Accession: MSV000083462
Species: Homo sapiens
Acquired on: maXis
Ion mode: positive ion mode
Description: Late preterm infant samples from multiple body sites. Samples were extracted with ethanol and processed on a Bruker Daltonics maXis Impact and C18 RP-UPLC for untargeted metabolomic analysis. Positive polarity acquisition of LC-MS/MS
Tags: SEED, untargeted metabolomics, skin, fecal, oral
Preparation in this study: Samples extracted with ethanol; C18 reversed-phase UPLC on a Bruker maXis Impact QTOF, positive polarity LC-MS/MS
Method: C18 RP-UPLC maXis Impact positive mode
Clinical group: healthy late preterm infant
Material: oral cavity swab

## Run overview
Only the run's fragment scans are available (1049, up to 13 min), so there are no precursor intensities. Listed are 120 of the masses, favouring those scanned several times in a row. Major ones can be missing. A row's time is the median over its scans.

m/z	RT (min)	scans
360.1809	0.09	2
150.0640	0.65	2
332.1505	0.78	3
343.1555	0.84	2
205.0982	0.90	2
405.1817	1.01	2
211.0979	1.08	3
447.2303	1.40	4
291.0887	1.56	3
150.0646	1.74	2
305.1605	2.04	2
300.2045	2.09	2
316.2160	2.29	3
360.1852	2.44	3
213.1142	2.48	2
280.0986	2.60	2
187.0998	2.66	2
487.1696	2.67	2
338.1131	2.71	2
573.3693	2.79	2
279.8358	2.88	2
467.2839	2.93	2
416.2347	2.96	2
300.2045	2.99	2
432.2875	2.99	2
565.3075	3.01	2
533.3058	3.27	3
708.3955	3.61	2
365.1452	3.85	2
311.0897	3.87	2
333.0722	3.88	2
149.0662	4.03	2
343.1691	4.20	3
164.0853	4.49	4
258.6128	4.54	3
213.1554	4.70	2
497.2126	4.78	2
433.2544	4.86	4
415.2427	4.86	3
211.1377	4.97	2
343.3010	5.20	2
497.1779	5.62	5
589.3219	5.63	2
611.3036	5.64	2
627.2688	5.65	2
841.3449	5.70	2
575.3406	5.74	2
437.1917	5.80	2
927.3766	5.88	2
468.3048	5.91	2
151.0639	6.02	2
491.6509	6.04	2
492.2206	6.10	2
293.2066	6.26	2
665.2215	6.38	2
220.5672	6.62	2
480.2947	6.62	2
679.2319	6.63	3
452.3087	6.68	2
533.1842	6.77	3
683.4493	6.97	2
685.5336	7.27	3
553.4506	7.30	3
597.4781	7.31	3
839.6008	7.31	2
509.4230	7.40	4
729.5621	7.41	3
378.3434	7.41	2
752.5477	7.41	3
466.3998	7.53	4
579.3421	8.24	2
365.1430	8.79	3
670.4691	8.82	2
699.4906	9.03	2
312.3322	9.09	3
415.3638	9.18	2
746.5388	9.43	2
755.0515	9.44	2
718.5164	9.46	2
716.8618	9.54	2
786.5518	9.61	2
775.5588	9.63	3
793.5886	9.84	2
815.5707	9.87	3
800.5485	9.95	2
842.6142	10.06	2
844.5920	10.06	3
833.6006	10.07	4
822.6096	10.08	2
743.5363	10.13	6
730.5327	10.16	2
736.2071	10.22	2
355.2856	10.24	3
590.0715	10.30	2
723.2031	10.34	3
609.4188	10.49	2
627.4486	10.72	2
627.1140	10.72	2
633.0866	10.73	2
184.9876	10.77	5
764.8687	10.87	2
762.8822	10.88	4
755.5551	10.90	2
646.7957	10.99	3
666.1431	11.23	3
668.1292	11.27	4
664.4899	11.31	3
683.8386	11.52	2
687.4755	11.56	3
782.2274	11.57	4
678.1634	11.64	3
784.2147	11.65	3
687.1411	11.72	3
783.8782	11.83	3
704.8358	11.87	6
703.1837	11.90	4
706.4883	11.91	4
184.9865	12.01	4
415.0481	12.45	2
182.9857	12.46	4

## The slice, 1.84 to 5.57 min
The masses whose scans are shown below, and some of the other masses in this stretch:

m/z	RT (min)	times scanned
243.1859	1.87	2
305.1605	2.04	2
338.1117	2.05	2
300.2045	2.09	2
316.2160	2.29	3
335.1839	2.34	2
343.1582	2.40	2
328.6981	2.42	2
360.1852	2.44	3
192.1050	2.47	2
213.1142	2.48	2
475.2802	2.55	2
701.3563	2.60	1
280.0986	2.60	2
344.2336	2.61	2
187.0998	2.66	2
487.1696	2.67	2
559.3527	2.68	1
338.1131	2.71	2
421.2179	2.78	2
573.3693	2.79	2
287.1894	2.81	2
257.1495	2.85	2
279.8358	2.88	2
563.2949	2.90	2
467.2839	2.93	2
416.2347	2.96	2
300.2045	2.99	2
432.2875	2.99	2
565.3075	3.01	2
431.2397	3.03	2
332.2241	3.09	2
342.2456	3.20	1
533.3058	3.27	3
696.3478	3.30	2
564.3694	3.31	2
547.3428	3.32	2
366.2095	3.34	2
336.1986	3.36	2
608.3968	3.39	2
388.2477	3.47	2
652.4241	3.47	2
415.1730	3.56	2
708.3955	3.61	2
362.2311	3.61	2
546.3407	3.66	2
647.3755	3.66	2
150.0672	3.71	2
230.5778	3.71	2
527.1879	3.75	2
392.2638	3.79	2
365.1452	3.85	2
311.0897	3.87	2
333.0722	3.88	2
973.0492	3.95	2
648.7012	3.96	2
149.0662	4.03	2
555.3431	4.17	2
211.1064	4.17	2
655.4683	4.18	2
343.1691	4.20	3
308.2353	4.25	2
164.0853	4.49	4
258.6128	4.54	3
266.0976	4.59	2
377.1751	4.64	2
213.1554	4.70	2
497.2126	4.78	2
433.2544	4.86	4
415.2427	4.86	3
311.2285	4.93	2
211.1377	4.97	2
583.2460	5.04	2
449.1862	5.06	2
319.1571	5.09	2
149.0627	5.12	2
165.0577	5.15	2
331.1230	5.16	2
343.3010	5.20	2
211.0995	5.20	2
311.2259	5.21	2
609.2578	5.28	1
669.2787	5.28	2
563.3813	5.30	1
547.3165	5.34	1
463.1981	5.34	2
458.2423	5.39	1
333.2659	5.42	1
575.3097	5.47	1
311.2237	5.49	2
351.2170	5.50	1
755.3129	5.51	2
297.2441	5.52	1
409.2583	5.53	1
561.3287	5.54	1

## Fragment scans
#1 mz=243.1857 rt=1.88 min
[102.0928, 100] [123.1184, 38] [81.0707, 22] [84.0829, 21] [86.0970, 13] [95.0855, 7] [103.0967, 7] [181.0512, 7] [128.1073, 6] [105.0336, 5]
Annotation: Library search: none. No formula scored well. Low-mass fragments fit 123.1184 C9H15+, 86.0970 C5H12N+, 81.0707 C6H9+.

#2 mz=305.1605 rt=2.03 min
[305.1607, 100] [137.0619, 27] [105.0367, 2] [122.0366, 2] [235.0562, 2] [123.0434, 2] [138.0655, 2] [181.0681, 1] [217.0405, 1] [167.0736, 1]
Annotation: Tentatively Hexaethylene glycol, OCCOCCOCCOCCOCCOCCO (C12H26O7, [M+Na]+). This ion alone may not settle the call. Estimated probability 0.66.
Peaks:
  305.1607 precursor
  137.0619 C8H9O2+

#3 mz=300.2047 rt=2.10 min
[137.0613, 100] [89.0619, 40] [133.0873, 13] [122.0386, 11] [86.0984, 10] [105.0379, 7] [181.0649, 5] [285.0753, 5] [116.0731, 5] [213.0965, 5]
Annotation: Appears at about the same time as scan 2, and together they fit one molecule, C12H26O7, as [M+Na]+ there and [M+NH4]+ here. Likely Hexaethylene glycol, OCCOCCOCCOCCOCCOCCO (C12H26O7, [M+NH4]+). This scan alone may not settle the call. Estimated probability 0.79.
Chance of each structure for C12H26O7 [M+NH4]+:
  Hexaethylene glycol, OCCOCCOCCOCCOCCOCCO 79%
  other 21%
Peaks:
  213.0965 C7H17O7+ (loss of C5H13N)
  137.0613 C8H9O2+
  133.0873 C6H13O3+

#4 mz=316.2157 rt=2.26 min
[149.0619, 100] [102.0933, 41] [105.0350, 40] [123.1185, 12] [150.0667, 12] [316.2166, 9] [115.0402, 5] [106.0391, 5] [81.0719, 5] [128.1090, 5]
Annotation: Tentative composition C16H30NO5+. This scan alone may not settle the call. Estimated probability 0.75.
Peaks:
  149.0619 C9H9O2+
  128.1090 C7H14NO+
  123.1185 C9H15+
  115.0402 C5H7O3+
  105.0350 C7H5O+
  102.0933 C5H12NO+
  81.0719 C6H9+

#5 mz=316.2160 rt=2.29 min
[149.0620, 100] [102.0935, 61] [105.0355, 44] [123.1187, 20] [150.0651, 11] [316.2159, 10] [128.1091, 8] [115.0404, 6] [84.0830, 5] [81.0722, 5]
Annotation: Tentative composition C16H30NO5+. This scan alone may not settle the call. Some main peaks are unassigned, so the spectrum may be mixed.

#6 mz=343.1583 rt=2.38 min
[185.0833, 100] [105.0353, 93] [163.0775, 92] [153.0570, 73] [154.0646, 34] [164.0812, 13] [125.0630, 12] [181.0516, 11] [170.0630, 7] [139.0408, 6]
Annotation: [M+H]+ of C20H22O5; probably Di(propylene glycol) dibenzoate, CC(COCC(C)OC(=O)c1ccccc1)OC(=O)c1ccccc1 or a near isomer. Estimated probability 0.74.
Chance of each structure for C20H22O5 [M+H]+:
  Di(propylene glycol) dibenzoate, CC(COCC(C)OC(=O)c1ccccc1)OC(=O)c1ccccc1 41%
  2-(2-benzoyloxypropoxy)propyl benzoate, CC(COC(=O)c1ccccc1)OCC(C)OC(=O)c1ccccc1 19%
  3-(3-benzoyloxypropoxy)propyl benzoate, O=C(OCCCOCCCOC(=O)c1ccccc1)c1ccccc1 9%
  2-(1-benzoyloxypropan-2-yloxy)propyl benzoate, CC(COC(=O)c1ccccc1)OC(C)COC(=O)c1ccccc1 7%
  other 24%
Peaks:
  185.0833 C9H13O4+
  181.0516 C9H9O4+
  163.0775 C10H11O2+
  139.0408 C7H7O3+
  105.0353 C7H5O+

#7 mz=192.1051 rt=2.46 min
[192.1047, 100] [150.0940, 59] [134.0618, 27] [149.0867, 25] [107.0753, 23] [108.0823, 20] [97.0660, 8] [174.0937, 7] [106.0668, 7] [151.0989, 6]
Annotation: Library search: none. Formula candidates: C8H18NO2S+, score 0.50. If right, neutral C8H17NO2S, [M+H]+. If C8H18NO2S+: peaks explained: 174.0937 C8H16NOS+, 150.0940 C6H16NOS+, 134.0618 C5H12NOS+, 108.0823 C7H10N+, 106.0668 C7H8N+, 97.0660 C6H9O+. Mass differences fit H2O to 174.0937, C2H2O to 150.0940.

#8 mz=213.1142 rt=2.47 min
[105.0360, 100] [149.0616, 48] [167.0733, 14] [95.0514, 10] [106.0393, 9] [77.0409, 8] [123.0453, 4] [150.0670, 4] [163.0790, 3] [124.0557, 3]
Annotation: Composition C11H17O4+; not identified further. This scan alone may not settle the call. Some main peaks are unassigned, so the spectrum may be mixed.

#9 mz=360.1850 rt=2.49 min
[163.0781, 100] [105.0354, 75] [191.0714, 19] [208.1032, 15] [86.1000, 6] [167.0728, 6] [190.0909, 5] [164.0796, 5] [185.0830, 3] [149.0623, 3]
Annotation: Elutes with scan 6, and the two masses fit one molecule, C20H22O5, as [M+H]+ there and [M+NH4]+ here. So this ion is probably C20H26NO5+.

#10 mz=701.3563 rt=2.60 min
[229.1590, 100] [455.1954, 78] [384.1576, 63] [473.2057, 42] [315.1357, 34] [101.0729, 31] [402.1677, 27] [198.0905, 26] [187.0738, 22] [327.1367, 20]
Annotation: Ion C29H49N8O12+, likely [M+H]+ of C29H48N8O12; structure open. This scan alone may not settle the call. Estimated probability 0.72.
Chance of each structure for C29H48N8O12 [M+H]+:
  CC(C)CC(NC(=O)C1CCCN1C(=O)C(C)NC(=O)C(CO)NC(=O)C(CCC(N)=O)NC(=O)C(C)NC(=O)C(N)CC(=O)O)C(=O)O 21%
  other 79%
Peaks:
  402.1677 C20H24N3O6+
  229.1590 C16H21O+
  198.0905 C13H12NO+
  101.0729 C4H9N2O+

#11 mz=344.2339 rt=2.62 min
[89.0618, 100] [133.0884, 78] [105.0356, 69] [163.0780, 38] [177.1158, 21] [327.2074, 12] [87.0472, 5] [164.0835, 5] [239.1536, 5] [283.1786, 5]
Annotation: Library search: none. No formula scored well. Mass differences fit NH3 to 327.2074. Low-mass fragments fit 89.0618 C4H9O2+. Possible markers: 89.0618 (polyethylene glycol unit).

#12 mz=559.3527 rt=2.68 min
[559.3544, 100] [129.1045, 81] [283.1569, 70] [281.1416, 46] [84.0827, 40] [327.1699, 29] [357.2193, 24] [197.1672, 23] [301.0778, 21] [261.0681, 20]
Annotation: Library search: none. No formula scored well. Low-mass fragments fit 84.0827 C5H10N+. Possible markers: 84.0827 (lysine or pipecolate immonium).

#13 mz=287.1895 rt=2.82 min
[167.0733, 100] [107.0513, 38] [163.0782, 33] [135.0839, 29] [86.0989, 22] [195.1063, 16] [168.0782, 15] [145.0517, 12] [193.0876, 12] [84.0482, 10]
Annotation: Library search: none. No formula scored well.

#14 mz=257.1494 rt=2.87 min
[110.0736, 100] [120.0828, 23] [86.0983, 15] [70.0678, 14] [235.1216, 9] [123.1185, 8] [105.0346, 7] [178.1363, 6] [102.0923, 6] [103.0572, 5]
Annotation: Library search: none. Formula candidates: C12H21N2O4+, score 0.36. Low-mass fragments fit 123.1185 C9H15+, 86.0983 C5H12N+. Possible markers: 86.0983 (leucine or isoleucine immonium).

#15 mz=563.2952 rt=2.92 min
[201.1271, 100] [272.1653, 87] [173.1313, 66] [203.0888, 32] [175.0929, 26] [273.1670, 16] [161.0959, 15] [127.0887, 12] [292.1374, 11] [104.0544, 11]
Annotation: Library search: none. No formula scored well. Low-mass fragments fit 127.0887 C6H11N2O+.

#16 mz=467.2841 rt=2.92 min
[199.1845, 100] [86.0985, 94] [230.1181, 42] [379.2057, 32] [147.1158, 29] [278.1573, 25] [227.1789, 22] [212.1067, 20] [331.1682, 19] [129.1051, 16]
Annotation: Ion C21H40N4NaO6+, likely [M+Na]+ of C21H40N4O6; structure open. This ion alone may not settle the call. Estimated probability 0.83.
Peaks:
  379.2057 C19H32NaO6+ (loss of C2H8N4)
  278.1573 C12H24NO6+
  86.0985 C5H12N+

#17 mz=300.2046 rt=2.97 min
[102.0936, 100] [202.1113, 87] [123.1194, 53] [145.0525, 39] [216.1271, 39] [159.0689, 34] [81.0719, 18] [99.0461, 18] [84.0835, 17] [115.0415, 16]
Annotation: Tentative composition C12H30NO7+. The call may need more than this one scan. Some main peaks are unassigned, so the spectrum may be mixed.

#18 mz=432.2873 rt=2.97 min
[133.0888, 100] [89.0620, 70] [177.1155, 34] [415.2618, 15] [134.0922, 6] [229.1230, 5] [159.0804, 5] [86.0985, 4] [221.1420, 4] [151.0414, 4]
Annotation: Tentative composition C24H38N3O4+. This scan alone may not settle the call. Estimated probability 0.75.
Peaks:
  415.2618 C24H35N2O4+ (loss of NH3)
  229.1230 C15H17O2+
  159.0804 C11H11O+

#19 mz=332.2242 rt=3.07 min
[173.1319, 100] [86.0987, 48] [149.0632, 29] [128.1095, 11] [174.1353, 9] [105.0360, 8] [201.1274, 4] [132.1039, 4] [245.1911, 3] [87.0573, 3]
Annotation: Tentative composition C20H30NO3+. The call may need more than this one scan. Estimated probability 0.59.
Peaks:
  173.1319 C13H17+

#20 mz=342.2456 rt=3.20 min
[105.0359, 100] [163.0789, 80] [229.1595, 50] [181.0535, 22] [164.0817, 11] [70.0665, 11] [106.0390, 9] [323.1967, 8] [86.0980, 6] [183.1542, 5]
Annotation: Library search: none. Formula candidates: C19H36NO2S+, score 0.19. Low-mass fragments fit 86.0980 C5H12N+, 70.0665 C4H8N+.

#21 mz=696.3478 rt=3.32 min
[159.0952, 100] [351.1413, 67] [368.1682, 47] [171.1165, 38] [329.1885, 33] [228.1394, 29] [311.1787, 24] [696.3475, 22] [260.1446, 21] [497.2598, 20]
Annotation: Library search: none. Formula candidates: C42H51NO6P+, score 0.10.

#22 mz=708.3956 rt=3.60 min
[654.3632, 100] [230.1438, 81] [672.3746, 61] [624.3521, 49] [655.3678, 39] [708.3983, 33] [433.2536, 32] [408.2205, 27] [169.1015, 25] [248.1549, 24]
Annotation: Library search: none. Formula candidates: C32H58N3O14+, score 0.12. Mass differences fit 2 H2O to 672.3746, 3 H2O to 654.3632.

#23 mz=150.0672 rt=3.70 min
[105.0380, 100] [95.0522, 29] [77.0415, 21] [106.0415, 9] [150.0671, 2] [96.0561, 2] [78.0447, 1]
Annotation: Ion C7H8N3O+, likely [M+H]+ of C7H7N3O; structure open. Some main peaks are unassigned, so the spectrum may be mixed.

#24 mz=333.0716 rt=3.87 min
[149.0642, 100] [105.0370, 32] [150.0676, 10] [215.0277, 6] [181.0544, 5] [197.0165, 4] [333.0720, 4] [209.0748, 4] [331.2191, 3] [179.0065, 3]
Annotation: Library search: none. Formula candidates: C16H17N2O2S2+, score 0.14.

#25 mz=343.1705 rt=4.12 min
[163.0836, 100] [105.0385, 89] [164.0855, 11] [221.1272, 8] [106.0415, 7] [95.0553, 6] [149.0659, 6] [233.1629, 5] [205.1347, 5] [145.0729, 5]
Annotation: Tentative composition C24H23O2+. Possibly formed in the source. Some main peaks are unassigned, so the spectrum may be mixed.

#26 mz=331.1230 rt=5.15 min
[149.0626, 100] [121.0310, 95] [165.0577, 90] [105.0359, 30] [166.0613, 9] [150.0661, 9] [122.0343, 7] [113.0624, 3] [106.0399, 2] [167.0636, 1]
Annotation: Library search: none. Formula candidates: C16H19N4O2S+, score 0.55. If right, neutral C16H18N4O2S, [M+H]+. If C16H19N4O2S+: assigned ions: 149.0626 C6H13O2S+, 121.0310 C4H9O2S+.

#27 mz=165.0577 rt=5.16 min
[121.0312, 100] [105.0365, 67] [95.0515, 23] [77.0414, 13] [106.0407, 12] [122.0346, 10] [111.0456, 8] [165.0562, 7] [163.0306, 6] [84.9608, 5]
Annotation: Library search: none. Formula candidates: C6H13O3S+, score 0.32. Mass differences fit C2H4O2 to 105.0365.

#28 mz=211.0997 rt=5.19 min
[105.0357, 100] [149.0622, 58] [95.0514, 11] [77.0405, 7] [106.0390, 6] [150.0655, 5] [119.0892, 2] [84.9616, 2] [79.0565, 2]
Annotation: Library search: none. Formula candidates: C8H19O4S+, score 0.26.

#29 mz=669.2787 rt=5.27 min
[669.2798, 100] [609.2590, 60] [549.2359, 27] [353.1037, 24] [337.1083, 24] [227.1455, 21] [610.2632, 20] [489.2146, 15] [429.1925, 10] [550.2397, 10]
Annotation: Tentative composition C30H46NaO15+. Estimated probability 0.69.
Peaks:
  669.2798 precursor
  227.1455 C16H19O+

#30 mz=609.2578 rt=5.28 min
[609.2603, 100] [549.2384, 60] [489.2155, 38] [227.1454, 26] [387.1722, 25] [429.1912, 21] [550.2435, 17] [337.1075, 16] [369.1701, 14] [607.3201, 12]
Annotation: Ion C28H42NaO13+, likely [M+Na]+ of C28H42O13; structure open. This scan alone may not settle the call. Estimated probability 0.90.
Peaks:
  549.2384 C28H37O11+
  429.1912 C22H30NaO7+
  369.1701 C20H26NaO5+
  337.1075 C11H22NaO10+
  227.1454 C16H19O+

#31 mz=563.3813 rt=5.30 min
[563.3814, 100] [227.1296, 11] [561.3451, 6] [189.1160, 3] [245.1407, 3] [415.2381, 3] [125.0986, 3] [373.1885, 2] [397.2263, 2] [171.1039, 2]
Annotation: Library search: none. No formula scored well.

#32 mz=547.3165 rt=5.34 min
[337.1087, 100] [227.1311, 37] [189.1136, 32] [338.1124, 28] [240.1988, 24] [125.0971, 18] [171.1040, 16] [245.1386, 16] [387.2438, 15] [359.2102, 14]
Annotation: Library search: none. Formula candidates: C33H43N2O5+, score 0.20.

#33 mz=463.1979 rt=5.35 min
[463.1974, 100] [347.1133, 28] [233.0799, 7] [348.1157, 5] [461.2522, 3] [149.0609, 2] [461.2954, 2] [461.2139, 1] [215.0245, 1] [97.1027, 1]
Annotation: Ion C22H32NaO9+, likely [M+Na]+ of C22H32O9; structure open. Estimated probability 0.85.
Peaks:
  463.1974 precursor
  347.1133 C16H20NaO7+
  149.0609 C9H9O2+
  97.1027 C7H13+

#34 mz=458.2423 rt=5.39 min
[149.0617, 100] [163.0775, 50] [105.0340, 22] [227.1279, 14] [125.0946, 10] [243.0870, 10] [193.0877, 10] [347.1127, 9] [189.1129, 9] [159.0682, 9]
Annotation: Elutes with scan 33, and together they fit one molecule, C22H32O9, as [M+Na]+ there and [M+NH4]+ here. The ion is then C22H36NO9+.
Peaks:
  243.0870 C11H15O6+
  227.1279 C12H19O4+
  193.0877 C11H13O3+
  189.1129 C9H17O4+
  163.0775 C10H11O2+
  149.0617 C9H9O2+
  125.0946 C8H13O+
  105.0340 C7H5O+

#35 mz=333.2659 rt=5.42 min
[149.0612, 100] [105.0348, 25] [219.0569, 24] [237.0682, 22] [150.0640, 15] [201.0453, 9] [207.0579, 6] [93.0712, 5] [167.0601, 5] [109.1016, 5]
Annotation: Composition C18H37O5+; not identified further. This scan alone may not settle the call.

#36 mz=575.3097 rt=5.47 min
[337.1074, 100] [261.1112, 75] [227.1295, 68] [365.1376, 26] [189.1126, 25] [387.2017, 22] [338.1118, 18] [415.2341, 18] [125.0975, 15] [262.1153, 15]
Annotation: Tentative composition C28H47O12+. This scan alone may not settle the call. Estimated probability 0.72.
Peaks:
  415.2341 C21H35O8+
  387.2017 C19H31O8+
  261.1112 C15H17O4+
  227.1295 C12H19O4+
  189.1126 C9H17O4+
  125.0975 C8H13O+

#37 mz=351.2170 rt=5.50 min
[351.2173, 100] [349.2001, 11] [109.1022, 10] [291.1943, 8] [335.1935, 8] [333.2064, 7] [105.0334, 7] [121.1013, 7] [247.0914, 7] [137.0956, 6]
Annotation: Composition C20H31O5+; not identified further.

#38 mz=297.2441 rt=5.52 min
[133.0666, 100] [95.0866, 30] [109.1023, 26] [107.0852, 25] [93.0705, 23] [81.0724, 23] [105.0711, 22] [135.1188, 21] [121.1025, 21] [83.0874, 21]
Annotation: Composition C18H33O3+; not identified further. This scan alone may not settle the call. Estimated probability 0.96.
Peaks:
  135.1188 C10H15+
  133.0666 C9H9O+
  121.1025 C9H13+
  109.1023 C8H13+
  107.0852 C8H11+
  105.0711 C8H9+
  95.0866 C7H11+
  93.0705 C7H9+
  83.0874 C6H11+

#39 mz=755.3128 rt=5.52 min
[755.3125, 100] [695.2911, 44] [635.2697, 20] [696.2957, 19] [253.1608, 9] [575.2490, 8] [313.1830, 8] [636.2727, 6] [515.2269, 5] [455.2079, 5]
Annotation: Tentative composition C34H52NaO17+. Estimated probability 0.67.
Peaks:
  755.3125 precursor
  575.2490 C28H40NaO11+
  253.1608 C18H21O+

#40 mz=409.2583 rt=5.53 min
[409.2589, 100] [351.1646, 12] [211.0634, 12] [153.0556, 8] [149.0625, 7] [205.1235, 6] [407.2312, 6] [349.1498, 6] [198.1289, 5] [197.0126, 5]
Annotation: Tentative composition C23H37O6+. This scan alone may not settle the call.

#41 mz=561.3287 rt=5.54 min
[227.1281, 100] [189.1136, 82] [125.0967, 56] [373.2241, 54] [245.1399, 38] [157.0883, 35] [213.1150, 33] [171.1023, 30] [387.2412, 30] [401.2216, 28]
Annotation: Tentative composition C28H49O11+.
Peaks:
  401.2216 C20H33O8+
  387.2412 C20H35O7+
  373.2241 C19H33O7+
  245.1399 C12H21O5+
  227.1281 C12H19O4+
  213.1150 C11H17O4+
  189.1136 C9H17O4+
  171.1023 C9H15O3+
  125.0967 C8H13O+

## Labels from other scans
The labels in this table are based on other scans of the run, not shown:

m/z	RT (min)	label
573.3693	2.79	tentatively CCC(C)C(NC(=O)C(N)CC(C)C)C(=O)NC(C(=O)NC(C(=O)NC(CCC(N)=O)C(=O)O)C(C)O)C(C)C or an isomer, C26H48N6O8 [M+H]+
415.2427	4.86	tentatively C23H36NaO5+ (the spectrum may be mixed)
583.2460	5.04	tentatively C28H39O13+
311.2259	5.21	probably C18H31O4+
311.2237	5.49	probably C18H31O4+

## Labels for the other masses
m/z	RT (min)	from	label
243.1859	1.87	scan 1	unassigned
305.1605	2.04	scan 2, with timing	probably [M+Na]+ of the molecule that gives 300.2045 (likely Hexaethylene glycol), usually a lab contaminant
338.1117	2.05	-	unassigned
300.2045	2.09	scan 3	likely Hexaethylene glycol, C12H26O7 [M+NH4]+, usually a lab contaminant
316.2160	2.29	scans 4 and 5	tentatively C16H30NO5+
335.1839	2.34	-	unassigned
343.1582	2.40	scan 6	likely Di(propylene glycol) dibenzoate or an isomer, C20H22O5 [M+H]+, usually a lab contaminant
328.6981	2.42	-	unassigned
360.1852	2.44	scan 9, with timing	probably [M+NH4]+ of the molecule that gives 343.1582 (likely Di(propylene glycol) dibenzoate or an isomer), usually a lab contaminant
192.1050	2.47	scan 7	unassigned
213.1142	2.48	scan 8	probably C11H17O4+ (the spectrum may be mixed)
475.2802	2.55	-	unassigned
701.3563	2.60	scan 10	probably C29H48N8O12 [M+H]+
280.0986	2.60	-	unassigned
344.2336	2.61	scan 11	unassigned
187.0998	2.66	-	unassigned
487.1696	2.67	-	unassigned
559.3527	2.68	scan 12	unassigned
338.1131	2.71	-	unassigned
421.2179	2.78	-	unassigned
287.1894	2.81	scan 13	unassigned
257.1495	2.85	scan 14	unassigned
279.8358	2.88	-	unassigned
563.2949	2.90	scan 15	unassigned
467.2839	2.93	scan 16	probably C21H40N4O6 [M+Na]+
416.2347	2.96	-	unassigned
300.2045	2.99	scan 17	tentatively C12H30NO7+ (the spectrum may be mixed)
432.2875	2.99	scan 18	tentatively C24H38N3O4+
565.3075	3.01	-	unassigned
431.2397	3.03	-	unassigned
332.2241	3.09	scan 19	tentatively C20H30NO3+
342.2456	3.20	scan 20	unassigned
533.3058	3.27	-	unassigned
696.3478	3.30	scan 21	unassigned
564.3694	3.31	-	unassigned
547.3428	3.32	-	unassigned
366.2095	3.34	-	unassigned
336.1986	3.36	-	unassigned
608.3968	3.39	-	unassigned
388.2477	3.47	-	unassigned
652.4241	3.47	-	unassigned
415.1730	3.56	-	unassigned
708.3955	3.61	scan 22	unassigned
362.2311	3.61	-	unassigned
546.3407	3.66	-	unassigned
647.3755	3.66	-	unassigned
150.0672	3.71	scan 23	probably C7H7N3O [M+H]+ (the spectrum may be mixed)
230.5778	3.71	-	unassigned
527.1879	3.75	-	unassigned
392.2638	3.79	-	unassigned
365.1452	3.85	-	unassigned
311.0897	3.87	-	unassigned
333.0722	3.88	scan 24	unassigned
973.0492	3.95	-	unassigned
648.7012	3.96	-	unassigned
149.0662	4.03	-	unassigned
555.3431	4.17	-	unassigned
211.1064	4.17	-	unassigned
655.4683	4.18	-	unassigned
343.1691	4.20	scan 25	tentatively C24H23O2+ (the spectrum may be mixed)
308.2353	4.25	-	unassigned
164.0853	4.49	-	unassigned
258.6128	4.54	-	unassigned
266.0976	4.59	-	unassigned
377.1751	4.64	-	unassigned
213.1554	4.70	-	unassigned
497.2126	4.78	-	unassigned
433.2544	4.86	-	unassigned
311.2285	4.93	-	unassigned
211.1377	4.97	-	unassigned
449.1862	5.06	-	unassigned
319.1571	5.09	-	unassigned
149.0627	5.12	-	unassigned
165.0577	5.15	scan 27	unassigned
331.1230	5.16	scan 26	unassigned
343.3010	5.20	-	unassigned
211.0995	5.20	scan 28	unassigned
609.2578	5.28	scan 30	probably C28H42O13 [M+Na]+
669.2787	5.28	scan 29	tentatively C30H46NaO15+
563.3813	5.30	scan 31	unassigned
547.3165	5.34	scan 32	unassigned
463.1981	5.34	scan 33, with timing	probably [M+Na]+ of the molecule that gives 458.2423 (C22H32O9)
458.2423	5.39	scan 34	probably C22H32O9 [M+NH4]+
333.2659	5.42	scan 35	probably C18H37O5+
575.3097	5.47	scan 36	tentatively C28H47O12+
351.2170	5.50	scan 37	probably C20H31O5+
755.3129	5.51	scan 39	tentatively C34H52NaO17+
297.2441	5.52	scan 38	probably C18H33O3+
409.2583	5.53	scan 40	tentatively C23H37O6+
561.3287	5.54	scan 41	tentatively C28H49O11+

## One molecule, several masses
- At 2.09 min, 2 masses probably come from one molecule, likely Hexaethylene glycol (C12H26O7), usually a lab contaminant: 300.2045 [M+NH4]+ and 305.1605 [M+Na]+.
- At 2.40 min, 2 masses probably come from one molecule, likely Di(propylene glycol) dibenzoate or an isomer (C20H22O5), usually a lab contaminant: 343.1582 [M+H]+ and 360.1852 [M+NH4]+.
- At 5.39 min, 2 masses probably come from one molecule, C22H32O9: 458.2423 [M+NH4]+ and 463.1981 [M+Na]+.